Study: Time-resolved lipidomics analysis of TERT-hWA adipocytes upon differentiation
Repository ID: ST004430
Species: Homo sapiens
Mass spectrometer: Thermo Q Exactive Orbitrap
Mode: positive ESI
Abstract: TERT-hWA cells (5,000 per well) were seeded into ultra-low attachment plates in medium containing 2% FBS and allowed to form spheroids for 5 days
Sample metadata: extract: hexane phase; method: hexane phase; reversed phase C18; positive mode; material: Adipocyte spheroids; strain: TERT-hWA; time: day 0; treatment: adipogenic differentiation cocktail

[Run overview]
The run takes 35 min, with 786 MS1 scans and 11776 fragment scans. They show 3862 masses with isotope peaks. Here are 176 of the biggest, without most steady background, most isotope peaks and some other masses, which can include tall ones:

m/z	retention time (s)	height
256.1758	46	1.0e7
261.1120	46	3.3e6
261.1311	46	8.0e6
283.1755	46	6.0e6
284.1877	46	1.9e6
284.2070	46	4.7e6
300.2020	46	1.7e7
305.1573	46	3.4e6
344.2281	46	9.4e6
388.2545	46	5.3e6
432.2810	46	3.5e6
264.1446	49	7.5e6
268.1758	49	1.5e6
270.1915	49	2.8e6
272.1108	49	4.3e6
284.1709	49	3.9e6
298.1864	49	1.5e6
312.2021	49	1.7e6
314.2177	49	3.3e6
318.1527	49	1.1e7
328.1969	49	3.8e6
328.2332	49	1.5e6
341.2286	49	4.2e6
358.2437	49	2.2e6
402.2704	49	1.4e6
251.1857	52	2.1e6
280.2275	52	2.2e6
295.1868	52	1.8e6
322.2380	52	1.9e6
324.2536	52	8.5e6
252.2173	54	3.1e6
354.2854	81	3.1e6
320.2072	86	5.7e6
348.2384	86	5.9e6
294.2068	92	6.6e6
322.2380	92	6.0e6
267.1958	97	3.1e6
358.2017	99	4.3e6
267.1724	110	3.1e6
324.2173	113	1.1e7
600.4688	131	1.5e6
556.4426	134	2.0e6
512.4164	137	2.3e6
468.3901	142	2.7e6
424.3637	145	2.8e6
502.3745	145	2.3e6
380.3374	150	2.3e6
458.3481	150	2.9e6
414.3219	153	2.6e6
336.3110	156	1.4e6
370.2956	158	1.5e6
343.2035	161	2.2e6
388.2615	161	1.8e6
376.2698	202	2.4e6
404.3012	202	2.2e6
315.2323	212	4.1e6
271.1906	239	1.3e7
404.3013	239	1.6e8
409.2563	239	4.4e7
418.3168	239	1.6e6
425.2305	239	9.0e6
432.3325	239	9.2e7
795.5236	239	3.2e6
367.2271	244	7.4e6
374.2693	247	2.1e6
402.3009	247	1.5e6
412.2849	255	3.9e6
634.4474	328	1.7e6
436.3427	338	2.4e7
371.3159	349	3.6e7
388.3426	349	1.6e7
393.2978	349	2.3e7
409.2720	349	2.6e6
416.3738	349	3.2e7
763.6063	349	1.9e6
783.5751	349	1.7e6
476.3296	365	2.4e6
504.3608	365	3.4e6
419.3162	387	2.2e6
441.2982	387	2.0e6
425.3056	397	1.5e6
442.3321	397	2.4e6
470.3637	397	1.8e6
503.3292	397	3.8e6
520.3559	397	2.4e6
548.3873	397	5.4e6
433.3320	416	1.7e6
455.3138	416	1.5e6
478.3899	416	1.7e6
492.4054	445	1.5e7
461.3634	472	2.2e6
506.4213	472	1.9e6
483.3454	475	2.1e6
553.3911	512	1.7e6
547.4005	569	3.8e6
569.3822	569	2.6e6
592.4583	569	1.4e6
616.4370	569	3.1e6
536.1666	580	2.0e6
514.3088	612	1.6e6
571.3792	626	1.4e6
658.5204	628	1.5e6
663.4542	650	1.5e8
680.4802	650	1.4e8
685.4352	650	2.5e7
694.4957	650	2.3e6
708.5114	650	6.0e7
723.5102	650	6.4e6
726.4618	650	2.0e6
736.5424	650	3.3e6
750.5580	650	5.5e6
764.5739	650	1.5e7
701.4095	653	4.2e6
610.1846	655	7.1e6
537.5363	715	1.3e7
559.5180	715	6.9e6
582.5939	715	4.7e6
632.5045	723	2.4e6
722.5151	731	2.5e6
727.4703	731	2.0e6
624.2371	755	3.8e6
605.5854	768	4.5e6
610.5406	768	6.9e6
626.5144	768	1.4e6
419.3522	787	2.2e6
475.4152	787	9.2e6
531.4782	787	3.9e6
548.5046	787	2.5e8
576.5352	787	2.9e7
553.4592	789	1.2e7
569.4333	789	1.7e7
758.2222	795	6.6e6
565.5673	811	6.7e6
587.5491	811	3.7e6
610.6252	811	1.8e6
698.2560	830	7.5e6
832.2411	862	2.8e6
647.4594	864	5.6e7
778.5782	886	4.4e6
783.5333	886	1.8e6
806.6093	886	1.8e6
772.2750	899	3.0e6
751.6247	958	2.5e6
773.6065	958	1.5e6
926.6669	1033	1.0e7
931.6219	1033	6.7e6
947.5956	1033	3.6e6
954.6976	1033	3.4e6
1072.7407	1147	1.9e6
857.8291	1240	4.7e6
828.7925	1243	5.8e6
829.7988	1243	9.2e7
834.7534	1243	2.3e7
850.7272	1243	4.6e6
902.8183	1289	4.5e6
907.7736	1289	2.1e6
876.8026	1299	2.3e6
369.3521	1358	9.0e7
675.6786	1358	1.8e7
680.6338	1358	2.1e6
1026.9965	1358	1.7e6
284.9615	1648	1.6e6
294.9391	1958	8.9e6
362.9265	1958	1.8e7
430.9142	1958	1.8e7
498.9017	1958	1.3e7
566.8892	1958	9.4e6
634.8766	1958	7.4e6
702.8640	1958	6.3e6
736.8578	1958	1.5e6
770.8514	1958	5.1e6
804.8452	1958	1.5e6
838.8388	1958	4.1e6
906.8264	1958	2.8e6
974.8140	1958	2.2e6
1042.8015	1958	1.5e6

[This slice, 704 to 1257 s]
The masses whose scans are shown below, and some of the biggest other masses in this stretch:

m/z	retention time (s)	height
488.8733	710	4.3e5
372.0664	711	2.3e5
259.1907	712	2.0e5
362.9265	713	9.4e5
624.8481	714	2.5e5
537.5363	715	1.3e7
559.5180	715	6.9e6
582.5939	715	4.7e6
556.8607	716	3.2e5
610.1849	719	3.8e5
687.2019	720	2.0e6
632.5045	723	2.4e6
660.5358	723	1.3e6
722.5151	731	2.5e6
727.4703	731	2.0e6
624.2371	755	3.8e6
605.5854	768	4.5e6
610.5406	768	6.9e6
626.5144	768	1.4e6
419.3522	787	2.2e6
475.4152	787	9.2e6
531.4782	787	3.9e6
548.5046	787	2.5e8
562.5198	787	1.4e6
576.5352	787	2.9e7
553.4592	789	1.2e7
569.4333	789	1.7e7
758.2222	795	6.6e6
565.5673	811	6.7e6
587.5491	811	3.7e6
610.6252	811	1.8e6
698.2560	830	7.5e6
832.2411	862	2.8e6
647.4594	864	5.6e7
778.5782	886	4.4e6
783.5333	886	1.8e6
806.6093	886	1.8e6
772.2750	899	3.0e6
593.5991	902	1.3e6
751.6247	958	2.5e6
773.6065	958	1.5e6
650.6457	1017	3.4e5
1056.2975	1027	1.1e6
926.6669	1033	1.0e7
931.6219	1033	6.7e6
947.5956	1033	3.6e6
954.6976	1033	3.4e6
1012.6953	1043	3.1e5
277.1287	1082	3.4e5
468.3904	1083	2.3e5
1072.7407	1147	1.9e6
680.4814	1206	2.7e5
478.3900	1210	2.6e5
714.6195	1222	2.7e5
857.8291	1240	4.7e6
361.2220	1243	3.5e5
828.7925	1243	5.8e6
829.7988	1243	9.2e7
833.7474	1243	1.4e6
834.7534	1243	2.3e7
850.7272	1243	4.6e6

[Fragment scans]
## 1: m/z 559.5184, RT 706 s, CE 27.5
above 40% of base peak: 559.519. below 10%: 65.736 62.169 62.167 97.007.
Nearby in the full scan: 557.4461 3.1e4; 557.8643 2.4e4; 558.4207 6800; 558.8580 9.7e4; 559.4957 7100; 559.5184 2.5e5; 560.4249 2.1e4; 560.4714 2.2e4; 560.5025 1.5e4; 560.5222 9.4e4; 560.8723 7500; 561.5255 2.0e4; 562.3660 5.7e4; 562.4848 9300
The ion is C34H68N2NaO2+. Another ion of the same compound would help confirm this.

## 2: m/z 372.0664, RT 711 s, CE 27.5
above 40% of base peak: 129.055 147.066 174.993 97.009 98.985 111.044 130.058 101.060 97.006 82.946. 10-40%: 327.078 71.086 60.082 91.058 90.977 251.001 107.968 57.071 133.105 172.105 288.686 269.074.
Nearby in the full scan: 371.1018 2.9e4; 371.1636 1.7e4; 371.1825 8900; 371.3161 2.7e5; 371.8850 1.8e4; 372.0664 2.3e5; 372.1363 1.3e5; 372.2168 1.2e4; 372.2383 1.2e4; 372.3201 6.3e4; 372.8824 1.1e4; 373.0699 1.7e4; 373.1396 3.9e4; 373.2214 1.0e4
By mass alone: 147.066 C6H11O4+, 129.055 C6H9O3+, 111.044 C6H7O2+, 101.060 C5H9O2+. No formula scored well. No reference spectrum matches. The spectrum may be mixed.

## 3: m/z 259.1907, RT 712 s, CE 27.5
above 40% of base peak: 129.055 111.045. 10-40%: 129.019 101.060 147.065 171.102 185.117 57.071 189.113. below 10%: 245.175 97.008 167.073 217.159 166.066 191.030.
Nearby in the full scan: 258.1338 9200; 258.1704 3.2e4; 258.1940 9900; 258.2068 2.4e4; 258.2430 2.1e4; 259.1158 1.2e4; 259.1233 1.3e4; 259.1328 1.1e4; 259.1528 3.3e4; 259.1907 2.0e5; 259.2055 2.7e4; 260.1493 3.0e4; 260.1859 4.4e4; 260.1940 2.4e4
Ion C14H27O4+, likely [M+H]+ of C14H26O4; structure open.
Fragment ions: 245.175: C13H25O4+ loss of CH2 | 189.113: C9H17O4+ loss of C5H10 | 185.117: C10H17O3+ loss of C4H10O | 171.102: C9H15O3+ loss of C5H12O | 147.065: C6H11O4+ loss of C8H16 | 129.055: C6H9O3+ loss of C8H18O | 111.045: C6H7O2+ | 101.060: C5H9O2+ loss of C9H18O2 | 57.071: C4H9+

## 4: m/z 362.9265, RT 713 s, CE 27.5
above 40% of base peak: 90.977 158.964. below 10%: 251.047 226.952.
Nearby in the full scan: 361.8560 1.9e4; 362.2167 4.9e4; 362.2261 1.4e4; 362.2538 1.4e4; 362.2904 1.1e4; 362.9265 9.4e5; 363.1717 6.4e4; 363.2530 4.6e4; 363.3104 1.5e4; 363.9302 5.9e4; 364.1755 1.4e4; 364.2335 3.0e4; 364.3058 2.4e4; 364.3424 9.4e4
Likely salt cluster ion.

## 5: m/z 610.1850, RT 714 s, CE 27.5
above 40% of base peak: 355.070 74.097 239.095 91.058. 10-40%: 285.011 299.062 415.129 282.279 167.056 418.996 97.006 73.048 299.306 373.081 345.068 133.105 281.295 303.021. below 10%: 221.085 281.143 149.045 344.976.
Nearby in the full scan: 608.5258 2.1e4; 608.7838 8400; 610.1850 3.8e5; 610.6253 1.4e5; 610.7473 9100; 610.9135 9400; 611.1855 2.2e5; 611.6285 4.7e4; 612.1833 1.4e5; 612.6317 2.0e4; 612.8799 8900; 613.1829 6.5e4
Likely siloxane background ion. A better scan would help confirm this.

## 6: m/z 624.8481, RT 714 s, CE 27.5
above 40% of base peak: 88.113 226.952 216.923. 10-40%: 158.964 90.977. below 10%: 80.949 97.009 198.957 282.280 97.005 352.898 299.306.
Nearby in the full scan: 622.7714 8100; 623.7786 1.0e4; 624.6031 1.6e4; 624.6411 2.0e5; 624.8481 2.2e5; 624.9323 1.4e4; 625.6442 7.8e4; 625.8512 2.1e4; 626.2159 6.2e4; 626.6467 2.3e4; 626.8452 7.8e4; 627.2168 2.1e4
Likely inorganic or metal-containing ion. The spectrum may be mixed.

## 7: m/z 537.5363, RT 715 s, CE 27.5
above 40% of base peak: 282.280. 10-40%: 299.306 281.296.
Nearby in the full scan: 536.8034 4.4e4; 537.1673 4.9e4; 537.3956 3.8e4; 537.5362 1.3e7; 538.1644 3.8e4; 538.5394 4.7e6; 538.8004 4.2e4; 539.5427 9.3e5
Likely N-[2-(hexadecanoylamino)ethyl]hexadecanamide, CCCCCCCCCCCCCCCC(=O)NCCNC(=O)CCCCCCCCCCCCCCC or a close isomer (C34H68N2O2, [M+H]+).
Fragment ions: 299.306: C18H39N2O+ | 282.280: C18H36NO+ | 281.296: C18H37N2+

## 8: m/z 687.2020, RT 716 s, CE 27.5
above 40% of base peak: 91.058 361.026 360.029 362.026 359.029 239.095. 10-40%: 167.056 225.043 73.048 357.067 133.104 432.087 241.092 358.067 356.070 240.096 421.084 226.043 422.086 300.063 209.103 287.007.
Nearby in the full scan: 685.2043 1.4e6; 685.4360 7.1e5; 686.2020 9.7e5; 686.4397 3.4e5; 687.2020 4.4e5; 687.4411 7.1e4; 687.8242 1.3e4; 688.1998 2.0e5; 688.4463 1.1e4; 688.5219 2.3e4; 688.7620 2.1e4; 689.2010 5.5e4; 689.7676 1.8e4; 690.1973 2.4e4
No formula scored well. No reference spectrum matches.

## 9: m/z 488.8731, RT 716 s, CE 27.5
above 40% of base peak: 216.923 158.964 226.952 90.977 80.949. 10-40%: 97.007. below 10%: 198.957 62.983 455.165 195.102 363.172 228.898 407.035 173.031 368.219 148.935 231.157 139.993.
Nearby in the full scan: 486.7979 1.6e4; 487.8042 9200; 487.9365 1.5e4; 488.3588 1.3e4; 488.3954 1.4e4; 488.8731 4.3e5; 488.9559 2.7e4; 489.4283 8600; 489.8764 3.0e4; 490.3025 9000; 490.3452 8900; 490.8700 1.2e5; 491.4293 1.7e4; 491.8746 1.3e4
Likely inorganic or metal-containing ion.

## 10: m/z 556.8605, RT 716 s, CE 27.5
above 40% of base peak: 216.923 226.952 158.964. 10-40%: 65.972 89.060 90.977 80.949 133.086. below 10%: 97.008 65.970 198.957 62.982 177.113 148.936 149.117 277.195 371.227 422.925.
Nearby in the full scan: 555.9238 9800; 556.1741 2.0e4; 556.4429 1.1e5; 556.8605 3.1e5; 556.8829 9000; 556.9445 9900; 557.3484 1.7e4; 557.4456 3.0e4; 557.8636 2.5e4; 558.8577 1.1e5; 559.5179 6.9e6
Likely inorganic or metal-containing ion.

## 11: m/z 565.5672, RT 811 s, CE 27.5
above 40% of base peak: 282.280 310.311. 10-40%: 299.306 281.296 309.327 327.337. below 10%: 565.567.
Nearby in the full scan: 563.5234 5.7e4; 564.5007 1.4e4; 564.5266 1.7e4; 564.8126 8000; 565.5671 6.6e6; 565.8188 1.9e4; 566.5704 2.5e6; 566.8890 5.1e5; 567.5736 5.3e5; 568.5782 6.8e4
The ion is C36H73N2O2+. Class: Fatty Acyls.
Fragment ions: 565.567: precursor | 327.337: C20H43N2O+ | 310.311: C20H40NO+ | 309.327: C20H41N2+ | 299.306: C18H39N2O+ | 282.280: C18H36NO+ | 281.296: C18H37N2+

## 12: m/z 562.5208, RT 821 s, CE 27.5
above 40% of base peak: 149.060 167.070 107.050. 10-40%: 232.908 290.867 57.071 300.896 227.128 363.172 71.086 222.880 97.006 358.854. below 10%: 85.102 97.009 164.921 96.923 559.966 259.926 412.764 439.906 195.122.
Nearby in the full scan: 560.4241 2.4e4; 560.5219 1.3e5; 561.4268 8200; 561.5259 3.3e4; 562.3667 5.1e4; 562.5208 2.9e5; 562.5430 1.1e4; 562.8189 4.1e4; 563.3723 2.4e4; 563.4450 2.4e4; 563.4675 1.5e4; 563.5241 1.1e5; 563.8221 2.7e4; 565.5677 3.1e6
Ion C36H68NO3+, likely [M+NH4]+ of C36H64O3; structure open.
Possible structures for C36H64O3 [M+NH4]+ (probability): CCCCCCCCCCCCCCCCCCCCCCCCCCCOC(=O)CCc1ccc(O)cc1 (in silico): 0.09 | nonadecyl 3-(3,5-ditert-butyl-4-hydroxyphenyl)propanoate, CCCCCCCCCCCCCCCCCCCOC(=O)CCc1cc(C(C)(C)C)c(O)c(C(C)(C)C)c1 (in silico): 0.04 | CCCCCCCCCCCCCCCCCCOC(=O)CCc1cc(C(C)(C)C)c(O)c(C(C)(C)CC)c1: 0.03 | CCCCCCCCCCCCCCCCCC(C)OC(=O)CCc1cc(C(C)(C)C)c(O)c(C(C)(C)C)c1: 0.03 | something else: 0.81
Fragment ions: 167.070: C9H11O3+ | 149.060: C9H9O2+ | 107.050: C7H7O+ | 85.102: C6H13+ | 71.086: C5H11+ | 57.071: C4H9+

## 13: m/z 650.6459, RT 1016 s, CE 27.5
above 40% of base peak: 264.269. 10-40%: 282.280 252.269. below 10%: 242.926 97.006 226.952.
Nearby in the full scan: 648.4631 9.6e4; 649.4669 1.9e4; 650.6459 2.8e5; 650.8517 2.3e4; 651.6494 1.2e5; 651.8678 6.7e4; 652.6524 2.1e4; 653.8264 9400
The fragments point to ceramide: Cer 18:1;O2/24:0, C42H83NO3, [M+H]+.
Fragment ions: 282.280: C18H36NO+ | 264.269: C18H34N+ | 252.269: C17H34N+

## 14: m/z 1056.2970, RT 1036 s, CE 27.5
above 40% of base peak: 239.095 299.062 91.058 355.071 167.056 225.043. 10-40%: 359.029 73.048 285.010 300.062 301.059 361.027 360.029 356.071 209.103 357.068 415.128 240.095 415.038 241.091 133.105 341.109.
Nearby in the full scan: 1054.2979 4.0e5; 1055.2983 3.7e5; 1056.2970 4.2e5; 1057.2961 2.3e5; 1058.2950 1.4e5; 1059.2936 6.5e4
Likely siloxane background ion.

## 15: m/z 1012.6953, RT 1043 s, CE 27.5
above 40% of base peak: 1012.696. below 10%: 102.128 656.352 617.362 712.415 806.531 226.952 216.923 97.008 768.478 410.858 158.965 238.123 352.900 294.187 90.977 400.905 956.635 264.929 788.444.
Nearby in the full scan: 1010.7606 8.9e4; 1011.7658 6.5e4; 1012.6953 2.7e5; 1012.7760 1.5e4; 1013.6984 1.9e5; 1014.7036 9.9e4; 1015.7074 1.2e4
Mass differences fit C4H8 to 956.635. By mass alone: 102.128 C6H16N+. No formula scored well. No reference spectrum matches.

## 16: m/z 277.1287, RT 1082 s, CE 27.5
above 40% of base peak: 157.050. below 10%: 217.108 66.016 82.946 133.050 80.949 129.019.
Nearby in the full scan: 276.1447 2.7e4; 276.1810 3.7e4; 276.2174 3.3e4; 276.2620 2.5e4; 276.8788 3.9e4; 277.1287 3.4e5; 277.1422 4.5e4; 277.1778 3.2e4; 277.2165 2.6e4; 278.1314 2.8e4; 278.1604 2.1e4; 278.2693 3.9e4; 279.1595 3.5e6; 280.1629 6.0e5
Likely Triethyl citrate, CCOC(=O)CC(O)(CC(=O)OCC)C(=O)OCC (C12H20O7, [M+H]+). Class: Carboxylic acids and derivatives.
Possible structures for C12H20O7 [M+H]+ (probability): Triethyl citrate, CCOC(=O)CC(O)(CC(=O)OCC)C(=O)OCC: 0.88 | something else: 0.12
Fragment ions: 217.108: C10H17O5+ loss of C2H4O2 | 157.050: C7H9O4+ loss of C5H12O3 | 133.050: C5H9O4+ loss of C7H12O3 | 129.019: C5H5O4+ loss of C7H16O3

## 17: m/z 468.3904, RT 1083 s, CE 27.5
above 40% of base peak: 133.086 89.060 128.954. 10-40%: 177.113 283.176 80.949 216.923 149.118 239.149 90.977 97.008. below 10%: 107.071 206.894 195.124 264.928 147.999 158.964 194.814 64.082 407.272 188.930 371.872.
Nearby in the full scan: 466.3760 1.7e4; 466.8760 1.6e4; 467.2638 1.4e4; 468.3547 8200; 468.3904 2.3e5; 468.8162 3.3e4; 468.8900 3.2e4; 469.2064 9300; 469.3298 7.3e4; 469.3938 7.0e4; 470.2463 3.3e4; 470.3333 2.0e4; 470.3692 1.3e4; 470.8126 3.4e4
Ion C24H54NO7+, likely [M+NH4]+ of C24H50O7; structure open.
Possible structures for C24H50O7 [M+NH4]+ (probability): Hexaethylene glycol monododecyl ether, CCCCCCCCCCCCOCCOCCOCCOCCOCCOCCO: 0.28 | something else: 0.72
Fragment ions: 283.176: C12H27O7+ loss of C12H27N | 239.149: C10H23O6+ | 195.124: C8H19O5+ | 149.118: C7H17O3+ | 107.071: C4H11O3+

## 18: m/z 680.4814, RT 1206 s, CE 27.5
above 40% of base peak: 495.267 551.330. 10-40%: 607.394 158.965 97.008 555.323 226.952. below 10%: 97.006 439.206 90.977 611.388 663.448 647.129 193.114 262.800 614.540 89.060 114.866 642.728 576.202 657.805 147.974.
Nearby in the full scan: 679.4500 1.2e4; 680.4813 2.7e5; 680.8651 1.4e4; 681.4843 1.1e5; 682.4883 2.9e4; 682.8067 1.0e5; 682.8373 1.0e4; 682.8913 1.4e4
Tentatively Tris(2,4-di-tert-butylphenyl)phosphate, CC(C)(C)c1ccc(OP(=O)(Oc2ccc(C(C)(C)C)cc2C(C)(C)C)Oc2ccc(C(C)(C)C)cc2C(C)(C)C)c(C(C)(C)C)c1 (C42H63O4P, [M+NH4]+). Class: Organic phosphoric acids and derivatives.
Possible structures for C42H63O4P [M+NH4]+ (probability): Tris(2,4-di-tert-butylphenyl)phosphate, CC(C)(C)c1ccc(OP(=O)(Oc2ccc(C(C)(C)C)cc2C(C)(C)C)Oc2ccc(C(C)(C)C)cc2C(C)(C)C)c(C(C)(C)C)c1: 0.61 | something else: 0.39
Fragment ions: 607.394: C38H56O4P+ loss of C4H11N | 551.330: C34H48O4P+ loss of C8H19N | 495.267: C30H40O4P+ loss of C12H27N | 97.006: CH6O3P+

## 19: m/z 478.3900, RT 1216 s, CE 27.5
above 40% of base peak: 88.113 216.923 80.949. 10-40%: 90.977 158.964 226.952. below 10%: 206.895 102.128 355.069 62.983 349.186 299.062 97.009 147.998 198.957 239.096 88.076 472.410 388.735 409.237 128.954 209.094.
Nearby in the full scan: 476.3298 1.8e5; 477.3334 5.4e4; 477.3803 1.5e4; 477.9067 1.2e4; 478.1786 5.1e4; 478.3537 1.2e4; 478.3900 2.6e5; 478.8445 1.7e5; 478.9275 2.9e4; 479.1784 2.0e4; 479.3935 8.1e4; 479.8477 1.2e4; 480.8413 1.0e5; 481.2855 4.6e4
By mass alone: 102.128 C6H16N+, 88.113 C5H14N+. No formula scored well. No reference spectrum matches.

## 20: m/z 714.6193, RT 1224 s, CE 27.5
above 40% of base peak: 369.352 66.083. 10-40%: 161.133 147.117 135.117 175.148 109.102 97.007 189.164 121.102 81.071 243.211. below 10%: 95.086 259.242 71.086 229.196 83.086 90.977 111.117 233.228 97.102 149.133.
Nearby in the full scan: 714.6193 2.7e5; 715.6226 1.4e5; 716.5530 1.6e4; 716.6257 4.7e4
Level 3: CE 22:6 | C49H76O2 | [M+NH4]+. Double-bond position and branching are not determined.
Fragment ions: 369.352: C27H45+ | 259.242: C19H31+ | 243.211: C18H27+ | 233.228: C17H29+ | 229.196: C17H25+ | 189.164: C14H21+ | 175.148: C13H19+ | 161.133: C12H17+ | 149.133: C11H17+ | 147.117: C11H15+ | 135.117: C10H15+ | 121.102: C9H13+ | 111.117: C8H15+ | 109.102: C8H13+ | 97.102: C7H13+ | 95.086: C7H11+ | 83.086: C6H11+ | 81.071: C6H9+ | 71.086: C5H11+

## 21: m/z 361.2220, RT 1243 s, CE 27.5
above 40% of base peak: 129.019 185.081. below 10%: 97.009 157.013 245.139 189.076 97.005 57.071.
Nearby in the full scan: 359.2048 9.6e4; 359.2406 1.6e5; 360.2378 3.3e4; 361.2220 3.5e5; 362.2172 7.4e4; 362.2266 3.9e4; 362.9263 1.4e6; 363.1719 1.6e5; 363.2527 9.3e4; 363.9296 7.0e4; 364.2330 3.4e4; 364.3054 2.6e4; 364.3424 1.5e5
Likely Tributyl citrate, CCCCOC(=O)CC(O)(CC(=O)OCCCC)C(=O)OCCCC (C18H32O7, [M+H]+). Class: Carboxylic acids and derivatives.
Possible structures for C18H32O7 [M+H]+ (probability): Tributyl citrate, CCCCOC(=O)CC(O)(CC(=O)OCCCC)C(=O)OCCCC: 0.82 | tris(2-methylpropyl) 2-hydroxypropane-1,2,3-tricarboxylate, CC(C)COC(=O)CC(O)(CC(=O)OCC(C)C)C(=O)OCC(C)C: 0.05 | something else: 0.13
Fragment ions: 245.139: C12H21O5+ loss of C6H12O2 | 189.076: C8H13O5+ loss of C10H20O2 | 185.081: C9H13O4+ loss of C9H20O3 | 157.013: C6H5O5+ | 129.019: C5H5O4+

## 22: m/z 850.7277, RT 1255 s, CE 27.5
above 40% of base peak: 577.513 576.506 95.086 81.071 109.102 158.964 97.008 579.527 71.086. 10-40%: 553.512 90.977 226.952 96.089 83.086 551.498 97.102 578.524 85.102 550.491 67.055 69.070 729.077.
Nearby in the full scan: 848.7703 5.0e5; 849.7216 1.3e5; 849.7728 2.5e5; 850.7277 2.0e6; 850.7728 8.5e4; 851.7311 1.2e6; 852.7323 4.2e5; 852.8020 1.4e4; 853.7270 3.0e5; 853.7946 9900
By mass alone: 109.102 C8H13+, 97.102 C7H13+, 95.086 C7H11+, 83.086 C6H11+, 69.070 C5H9+. No formula scored well. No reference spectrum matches.

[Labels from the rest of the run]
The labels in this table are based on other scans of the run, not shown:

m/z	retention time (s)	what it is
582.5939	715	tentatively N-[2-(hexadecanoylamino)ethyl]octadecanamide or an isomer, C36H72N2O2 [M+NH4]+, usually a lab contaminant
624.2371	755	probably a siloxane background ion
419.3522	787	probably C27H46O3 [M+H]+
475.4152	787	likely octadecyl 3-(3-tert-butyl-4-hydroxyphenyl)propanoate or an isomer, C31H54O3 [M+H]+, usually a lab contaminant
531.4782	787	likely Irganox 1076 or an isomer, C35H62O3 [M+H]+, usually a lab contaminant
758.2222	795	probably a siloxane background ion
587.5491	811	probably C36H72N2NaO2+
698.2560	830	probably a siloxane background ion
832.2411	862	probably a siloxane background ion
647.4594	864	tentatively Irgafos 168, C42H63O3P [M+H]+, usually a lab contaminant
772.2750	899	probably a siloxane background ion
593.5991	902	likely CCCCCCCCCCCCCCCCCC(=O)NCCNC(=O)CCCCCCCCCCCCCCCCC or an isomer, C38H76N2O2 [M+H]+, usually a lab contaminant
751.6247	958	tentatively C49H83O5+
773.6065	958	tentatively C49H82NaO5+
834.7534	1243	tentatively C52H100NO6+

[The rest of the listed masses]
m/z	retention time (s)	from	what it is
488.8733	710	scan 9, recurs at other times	probably an inorganic or metal-containing ion (perhaps background, or a peak's tail)
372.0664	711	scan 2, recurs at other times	unlabelled (perhaps background, or a peak's tail)
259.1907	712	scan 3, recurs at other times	probably C14H26O4 [M+H]+ (perhaps background, or a peak's tail)
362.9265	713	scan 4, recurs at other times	probably a salt cluster ion (perhaps background, or a peak's tail)
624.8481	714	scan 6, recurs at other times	probably an inorganic or metal-containing ion (perhaps background, or a peak's tail)
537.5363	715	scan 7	likely N-[2-(hexadecanoylamino)ethyl]hexadecanamide or an isomer, C34H68N2O2 [M+H]+, usually a lab contaminant
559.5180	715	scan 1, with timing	probably [M+Na]+ of the molecule that gives 537.5363 (likely N-[2-(hexadecanoylamino)ethyl]hexadecanamide or an isomer), usually a lab contaminant
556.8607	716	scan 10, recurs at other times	probably an inorganic or metal-containing ion (perhaps background, or a peak's tail)
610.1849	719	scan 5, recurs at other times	probably a siloxane background ion (perhaps background, or a peak's tail)
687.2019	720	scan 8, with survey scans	probably an isotope peak of 684.2037
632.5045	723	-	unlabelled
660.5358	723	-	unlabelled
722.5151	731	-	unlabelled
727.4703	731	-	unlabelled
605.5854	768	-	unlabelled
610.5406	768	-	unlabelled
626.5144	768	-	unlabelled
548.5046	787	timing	probably [M+NH4]+ of the molecule that gives 531.4782 (likely Irganox 1076 or an isomer), usually a lab contaminant
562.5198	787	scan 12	probably C36H64O3 [M+NH4]+
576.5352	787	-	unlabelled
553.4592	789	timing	probably [M+Na]+ of the molecule that gives 531.4782 (likely Irganox 1076 or an isomer), usually a lab contaminant
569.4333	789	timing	probably [M+K]+ of the molecule that gives 531.4782 (likely Irganox 1076 or an isomer), usually a lab contaminant
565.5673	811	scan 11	C36H73N2O2+
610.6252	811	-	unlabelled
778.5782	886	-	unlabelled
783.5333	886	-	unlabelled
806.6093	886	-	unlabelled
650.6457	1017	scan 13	Cer 18:1;O2/24:0, C42H83NO3 [M+H]+
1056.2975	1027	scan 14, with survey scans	probably an isotope peak of 1054.2981
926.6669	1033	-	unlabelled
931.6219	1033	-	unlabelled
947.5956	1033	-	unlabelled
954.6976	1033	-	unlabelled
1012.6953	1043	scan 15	unlabelled
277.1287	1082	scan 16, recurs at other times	likely Triethyl citrate, C12H20O7 [M+H]+, usually a lab contaminant (perhaps background, or a peak's tail)
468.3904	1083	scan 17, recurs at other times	probably C24H50O7 [M+NH4]+ (perhaps background, or a peak's tail)
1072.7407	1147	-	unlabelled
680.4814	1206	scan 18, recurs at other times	tentatively Tris(2,4-di-tert-butylphenyl)phosphate, C42H63O4P [M+NH4]+, usually a lab contaminant (perhaps background, or a peak's tail)
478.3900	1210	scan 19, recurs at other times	unlabelled (perhaps background, or a peak's tail)
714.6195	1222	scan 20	CE 22:6, C49H76O2 [M+NH4]+
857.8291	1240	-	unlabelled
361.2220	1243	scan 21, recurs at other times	likely Tributyl citrate, C18H32O7 [M+H]+, usually a lab contaminant (perhaps background, or a peak's tail)
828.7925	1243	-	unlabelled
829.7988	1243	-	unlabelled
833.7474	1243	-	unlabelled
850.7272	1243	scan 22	unlabelled

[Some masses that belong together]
- At 715 s, 2 masses probably come from one molecule, likely N-[2-(hexadecanoylamino)ethyl]hexadecanamide or an isomer (C34H68N2O2), usually a lab contaminant: 537.5363 [M+H]+ and 559.5180 [M+Na]+.
- At 787 s, 4 masses probably come from one molecule, likely Irganox 1076 or an isomer (C35H62O3), usually a lab contaminant: 531.4782 [M+H]+, 553.4592 [M+Na]+, 548.5046 [M+NH4]+ and 569.4333 [M+K]+.